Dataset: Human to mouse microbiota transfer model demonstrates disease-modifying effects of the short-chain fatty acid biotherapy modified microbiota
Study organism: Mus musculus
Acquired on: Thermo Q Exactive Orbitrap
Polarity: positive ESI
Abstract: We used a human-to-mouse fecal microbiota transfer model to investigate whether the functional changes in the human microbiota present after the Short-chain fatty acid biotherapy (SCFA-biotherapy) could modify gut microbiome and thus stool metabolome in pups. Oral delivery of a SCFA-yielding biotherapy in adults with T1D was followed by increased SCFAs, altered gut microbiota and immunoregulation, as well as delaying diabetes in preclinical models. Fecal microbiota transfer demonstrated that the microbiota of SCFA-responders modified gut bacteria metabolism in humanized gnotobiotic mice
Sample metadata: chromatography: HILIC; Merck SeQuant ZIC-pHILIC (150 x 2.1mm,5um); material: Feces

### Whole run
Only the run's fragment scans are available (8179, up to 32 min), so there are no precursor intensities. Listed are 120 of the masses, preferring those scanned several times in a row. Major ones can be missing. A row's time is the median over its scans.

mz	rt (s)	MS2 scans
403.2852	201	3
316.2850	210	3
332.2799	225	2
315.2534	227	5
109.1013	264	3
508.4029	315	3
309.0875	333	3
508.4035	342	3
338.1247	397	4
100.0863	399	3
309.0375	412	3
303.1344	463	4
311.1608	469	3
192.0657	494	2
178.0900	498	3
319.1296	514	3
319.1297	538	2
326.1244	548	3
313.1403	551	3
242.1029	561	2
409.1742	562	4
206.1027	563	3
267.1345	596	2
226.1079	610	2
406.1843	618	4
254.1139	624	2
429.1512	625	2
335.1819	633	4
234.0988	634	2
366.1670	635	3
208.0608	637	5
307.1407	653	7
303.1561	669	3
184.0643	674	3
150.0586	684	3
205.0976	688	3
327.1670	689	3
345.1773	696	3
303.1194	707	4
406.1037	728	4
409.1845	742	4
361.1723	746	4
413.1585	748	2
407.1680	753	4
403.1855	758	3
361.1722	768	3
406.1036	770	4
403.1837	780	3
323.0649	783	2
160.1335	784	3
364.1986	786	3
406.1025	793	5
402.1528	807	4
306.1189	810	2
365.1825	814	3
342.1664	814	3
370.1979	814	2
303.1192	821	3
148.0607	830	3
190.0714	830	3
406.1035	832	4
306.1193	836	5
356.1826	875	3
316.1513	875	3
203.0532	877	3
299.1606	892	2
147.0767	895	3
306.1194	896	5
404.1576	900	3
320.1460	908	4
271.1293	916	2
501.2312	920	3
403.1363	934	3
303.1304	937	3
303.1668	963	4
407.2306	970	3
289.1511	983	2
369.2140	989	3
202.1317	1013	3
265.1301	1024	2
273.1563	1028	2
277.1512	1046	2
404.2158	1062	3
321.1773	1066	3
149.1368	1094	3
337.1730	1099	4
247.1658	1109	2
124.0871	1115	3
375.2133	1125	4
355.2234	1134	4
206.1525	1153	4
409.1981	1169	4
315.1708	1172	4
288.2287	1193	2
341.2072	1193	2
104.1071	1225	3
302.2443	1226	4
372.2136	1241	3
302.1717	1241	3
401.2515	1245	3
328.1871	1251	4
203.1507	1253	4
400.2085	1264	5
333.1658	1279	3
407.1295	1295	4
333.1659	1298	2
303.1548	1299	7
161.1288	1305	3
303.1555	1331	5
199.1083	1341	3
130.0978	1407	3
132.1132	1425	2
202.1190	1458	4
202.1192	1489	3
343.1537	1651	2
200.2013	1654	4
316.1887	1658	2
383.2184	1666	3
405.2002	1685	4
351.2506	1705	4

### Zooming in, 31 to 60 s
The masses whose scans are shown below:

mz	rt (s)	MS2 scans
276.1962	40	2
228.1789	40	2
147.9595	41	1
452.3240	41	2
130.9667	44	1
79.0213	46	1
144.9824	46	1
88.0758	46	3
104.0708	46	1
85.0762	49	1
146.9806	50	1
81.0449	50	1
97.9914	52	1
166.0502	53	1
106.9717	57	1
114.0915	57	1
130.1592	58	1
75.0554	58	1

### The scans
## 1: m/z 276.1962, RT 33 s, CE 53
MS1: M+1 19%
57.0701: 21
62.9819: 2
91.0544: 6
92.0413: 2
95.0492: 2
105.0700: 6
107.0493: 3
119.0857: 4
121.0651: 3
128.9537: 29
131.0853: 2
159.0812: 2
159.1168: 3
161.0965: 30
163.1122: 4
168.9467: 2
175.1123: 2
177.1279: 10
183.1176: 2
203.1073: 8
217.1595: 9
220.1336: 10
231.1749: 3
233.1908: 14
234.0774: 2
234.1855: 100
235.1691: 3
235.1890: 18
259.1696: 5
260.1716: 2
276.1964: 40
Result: C17H26NO2+; most likely C17H25NO2 as [M+H]+. No structure assigned. (p = 0.79).
Peak assignments: 57.0701 C4H9+ | 91.0544 C7H7+ | 105.0700 C8H9+ | 119.0857 C9H11+ | 161.0965 C11H13O+ | 163.1122 C11H15O+ | 177.1279 C12H17O+ loss of C5H9NO | 203.1073 C13H15O2+ loss of C4H11N | 217.1595 C15H21O+ loss of C2H5NO | 220.1336 C13H18NO2+ loss of C4H8 | 233.1908 C16H25O+ loss of HNCO | 234.1855 C15H24NO+ loss of C2H2O | 259.1696 C17H23O2+ loss of NH3 | 276.1964 C17H26NO2+ (precursor)

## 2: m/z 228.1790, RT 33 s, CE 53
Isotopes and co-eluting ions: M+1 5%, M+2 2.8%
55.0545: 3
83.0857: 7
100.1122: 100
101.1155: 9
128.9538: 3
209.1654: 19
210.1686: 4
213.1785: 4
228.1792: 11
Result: [M+H]+ of C12H22N2O2; best candidate, uncertain: 1,8-diazacyclotetradecane-2,7-dione, O=C1CCCCC(=O)NCCCCCCN1. The selected precursor is its M+1 isotope peak. (p = 0.59)

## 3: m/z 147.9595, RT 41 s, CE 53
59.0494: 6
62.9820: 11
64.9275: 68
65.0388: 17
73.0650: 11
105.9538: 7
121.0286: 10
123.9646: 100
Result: Unknown.

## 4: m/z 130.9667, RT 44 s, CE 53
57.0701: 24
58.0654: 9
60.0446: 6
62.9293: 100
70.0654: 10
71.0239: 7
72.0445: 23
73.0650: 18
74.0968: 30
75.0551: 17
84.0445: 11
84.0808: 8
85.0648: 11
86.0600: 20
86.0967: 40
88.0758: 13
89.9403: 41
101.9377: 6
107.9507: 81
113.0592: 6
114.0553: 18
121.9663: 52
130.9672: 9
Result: Reads as copper adduct ion (CuC3H4N2+). (p = 0.96) The spectrum may be mixed.

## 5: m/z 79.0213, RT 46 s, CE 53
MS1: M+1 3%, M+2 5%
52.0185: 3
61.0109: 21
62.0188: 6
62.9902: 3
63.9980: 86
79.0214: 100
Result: Likely Dimethyl sulfoxide, C[S+](C)[O-] or a close isomer (C2H6OS, [M+H]+). (p = 0.78).
Peak assignments: 61.0109 C2H5S+ loss of H2O | 79.0214 C2H7OS+ (precursor)
Structure candidates for C2H6OS [M+H]+, most likely first: Dimethyl sulfoxide, C[S+](C)[O-] 0.39 | other 0.61

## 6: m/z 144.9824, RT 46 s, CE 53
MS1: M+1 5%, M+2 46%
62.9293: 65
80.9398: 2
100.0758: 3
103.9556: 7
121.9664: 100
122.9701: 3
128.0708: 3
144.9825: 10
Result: Likely inorganic or metal-containing ion. (p = 0.80)

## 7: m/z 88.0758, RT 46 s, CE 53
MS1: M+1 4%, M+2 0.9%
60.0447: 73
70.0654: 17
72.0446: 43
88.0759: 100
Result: Ion formula probably C4H10NO+. This spectrum alone may not be enough to confirm it. (p = 0.64).
Peak assignments: 60.0447 C2H6NO+ loss of C2H4 | 70.0654 C4H8N+ loss of H2O | 72.0446 C3H6NO+ loss of CH4 | 88.0759 C4H10NO+ (precursor)
Structure candidates for C4H9NO [M+H]+, most likely first: Butyramide, CCCC(N)=O 0.10 | Dimethylacetamide, CC(=O)N(C)C 0.08 | Isobutyramide, CC(C)C(N)=O 0.03 | 3-aminobut-3-en-1-ol, C=C(N)CCO 0.03 | other 0.76

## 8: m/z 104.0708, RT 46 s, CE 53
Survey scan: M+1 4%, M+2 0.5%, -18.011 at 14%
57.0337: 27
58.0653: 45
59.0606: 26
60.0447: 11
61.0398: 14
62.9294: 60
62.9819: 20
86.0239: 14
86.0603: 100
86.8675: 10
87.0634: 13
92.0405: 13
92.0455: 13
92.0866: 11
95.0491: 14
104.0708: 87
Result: C4H10NO2+; most likely C4H9NO2 as [M+H]+. No structure assigned.

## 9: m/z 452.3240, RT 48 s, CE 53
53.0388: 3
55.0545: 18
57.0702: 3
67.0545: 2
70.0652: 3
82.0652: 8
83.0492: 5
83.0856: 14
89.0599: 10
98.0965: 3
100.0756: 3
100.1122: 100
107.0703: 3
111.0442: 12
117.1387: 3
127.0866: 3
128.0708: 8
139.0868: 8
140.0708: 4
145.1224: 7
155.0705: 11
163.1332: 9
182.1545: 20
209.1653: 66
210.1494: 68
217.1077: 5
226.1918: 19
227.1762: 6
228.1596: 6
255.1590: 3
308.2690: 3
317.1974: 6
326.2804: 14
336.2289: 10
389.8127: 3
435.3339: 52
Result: Candidate ion formulas, none certain: C23H42N5O4+ 0.41. Fragments with one fitting formula: 163.1332 C8H19O3+, 155.0705 C8H11O3+, 145.1224 C8H17O2+, 139.0868 C7H11N2O+, 128.0708 C6H10NO2+, 111.0442 C6H7O2+, 100.1122 C6H14N+, 89.0599 C4H9O2+, 83.0856 C6H11+, 83.0492 C5H7O+, 82.0652 C5H8N+, 55.0545 C4H7+.

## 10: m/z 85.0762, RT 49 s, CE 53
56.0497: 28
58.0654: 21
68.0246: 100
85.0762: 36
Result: C4H9N2+; most likely C4H8N2 as [M+H]+. No structure assigned. The spectrum may be mixed.

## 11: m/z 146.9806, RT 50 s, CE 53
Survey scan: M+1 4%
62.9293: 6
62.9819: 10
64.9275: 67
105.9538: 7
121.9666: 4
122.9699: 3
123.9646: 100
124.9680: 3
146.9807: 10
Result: Likely inorganic or metal-containing ion. (p = 0.80)

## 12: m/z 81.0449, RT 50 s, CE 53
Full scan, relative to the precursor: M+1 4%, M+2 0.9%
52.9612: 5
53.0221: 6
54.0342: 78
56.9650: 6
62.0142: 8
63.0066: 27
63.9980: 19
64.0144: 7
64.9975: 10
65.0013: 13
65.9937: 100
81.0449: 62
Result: C4H5N2+; most likely C4H4N2 as [M+H]+. No structure assigned.

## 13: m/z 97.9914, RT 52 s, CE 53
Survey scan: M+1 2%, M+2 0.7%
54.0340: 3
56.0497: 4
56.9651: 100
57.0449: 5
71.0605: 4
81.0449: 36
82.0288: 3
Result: Not annotated.

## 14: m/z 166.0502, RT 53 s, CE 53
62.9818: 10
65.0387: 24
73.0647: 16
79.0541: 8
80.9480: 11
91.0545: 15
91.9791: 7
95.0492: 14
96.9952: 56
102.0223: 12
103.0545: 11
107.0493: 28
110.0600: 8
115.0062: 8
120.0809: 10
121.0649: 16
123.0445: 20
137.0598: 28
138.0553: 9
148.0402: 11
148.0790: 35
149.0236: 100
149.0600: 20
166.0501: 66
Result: C8H8NO3+; most likely C8H7NO3 as [M+H]+. No structure assigned. The spectrum may be mixed.

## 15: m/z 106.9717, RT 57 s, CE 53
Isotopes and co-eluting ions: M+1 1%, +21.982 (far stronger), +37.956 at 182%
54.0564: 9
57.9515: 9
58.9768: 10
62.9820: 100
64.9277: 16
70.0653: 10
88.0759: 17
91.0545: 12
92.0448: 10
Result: Neutral losses: CO2 to 62.9820.

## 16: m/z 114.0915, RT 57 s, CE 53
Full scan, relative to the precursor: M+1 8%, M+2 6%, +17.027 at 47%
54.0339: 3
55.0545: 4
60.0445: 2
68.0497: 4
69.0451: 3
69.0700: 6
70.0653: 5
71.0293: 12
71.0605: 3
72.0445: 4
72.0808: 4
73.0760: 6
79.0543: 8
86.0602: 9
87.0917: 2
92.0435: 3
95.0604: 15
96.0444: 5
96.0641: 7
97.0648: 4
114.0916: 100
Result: The ion is C6H12NO+.

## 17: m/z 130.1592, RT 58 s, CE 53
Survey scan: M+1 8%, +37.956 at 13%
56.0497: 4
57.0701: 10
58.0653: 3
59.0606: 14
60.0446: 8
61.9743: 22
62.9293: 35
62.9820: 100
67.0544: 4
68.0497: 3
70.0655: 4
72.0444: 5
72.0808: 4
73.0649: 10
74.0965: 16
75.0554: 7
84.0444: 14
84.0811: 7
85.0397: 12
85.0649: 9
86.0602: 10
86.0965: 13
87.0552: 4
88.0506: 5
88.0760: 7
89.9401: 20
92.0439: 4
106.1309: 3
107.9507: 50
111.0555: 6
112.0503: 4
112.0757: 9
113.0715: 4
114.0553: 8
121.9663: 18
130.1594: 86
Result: Ion formula probably C8H20N+.

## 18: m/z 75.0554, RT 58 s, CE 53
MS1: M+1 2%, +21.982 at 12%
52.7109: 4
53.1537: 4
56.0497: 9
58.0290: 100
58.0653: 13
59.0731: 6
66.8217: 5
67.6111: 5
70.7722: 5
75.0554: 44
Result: C2H7N2O+; most likely C2H6N2O as [M+H]+. No structure assigned. (p = 0.80).
Peak assignments: 58.0290 C2H4NO+ loss of NH3 | 75.0554 C2H7N2O+ (precursor)
Structure candidates for C2H6N2O [M+H]+, most likely first: Acethydrazide, CC(=O)NN 0.16 | Glycinamide, NCC(N)=O 0.05 | Methylurea, CNC(N)=O 0.04 | other 0.75

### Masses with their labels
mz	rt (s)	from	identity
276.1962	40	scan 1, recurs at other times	probably C17H25NO2 [M+H]+ (perhaps background, or a peak's tail)
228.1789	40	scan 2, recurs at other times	perhaps an isotope peak of C12H23N2O2+ (perhaps background, or a peak's tail)
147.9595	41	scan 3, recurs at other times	unassigned (perhaps background, or a peak's tail)
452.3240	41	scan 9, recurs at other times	unassigned (perhaps background, or a peak's tail)
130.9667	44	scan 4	probably a copper adduct ion
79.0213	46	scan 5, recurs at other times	likely Dimethyl sulfoxide or an isomer, C2H6OS [M+H]+, usually a lab contaminant (perhaps background, or a peak's tail)
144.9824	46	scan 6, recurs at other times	probably an inorganic or metal-containing ion (perhaps background, or a peak's tail)
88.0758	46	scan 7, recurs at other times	tentatively C4H10NO+ (perhaps background, or a peak's tail)
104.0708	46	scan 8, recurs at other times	probably C4H9NO2 [M+H]+ (perhaps background, or a peak's tail)
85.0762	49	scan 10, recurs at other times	probably C4H8N2 [M+H]+ (the spectrum may be mixed) (perhaps background, or a peak's tail)
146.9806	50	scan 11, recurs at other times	probably an inorganic or metal-containing ion (perhaps background, or a peak's tail)
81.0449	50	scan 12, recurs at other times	probably C4H4N2 [M+H]+ (perhaps background, or a peak's tail)
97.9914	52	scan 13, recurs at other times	unassigned (perhaps background, or a peak's tail)
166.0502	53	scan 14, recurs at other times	probably C8H7NO3 [M+H]+ (the spectrum may be mixed) (perhaps background, or a peak's tail)
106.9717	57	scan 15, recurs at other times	unassigned (perhaps background, or a peak's tail)
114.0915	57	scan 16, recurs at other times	probably C6H12NO+ (perhaps background, or a peak's tail)
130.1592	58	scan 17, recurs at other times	tentatively C8H20N+ (perhaps background, or a peak's tail)
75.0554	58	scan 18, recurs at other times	probably C2H6N2O [M+H]+ (perhaps background, or a peak's tail)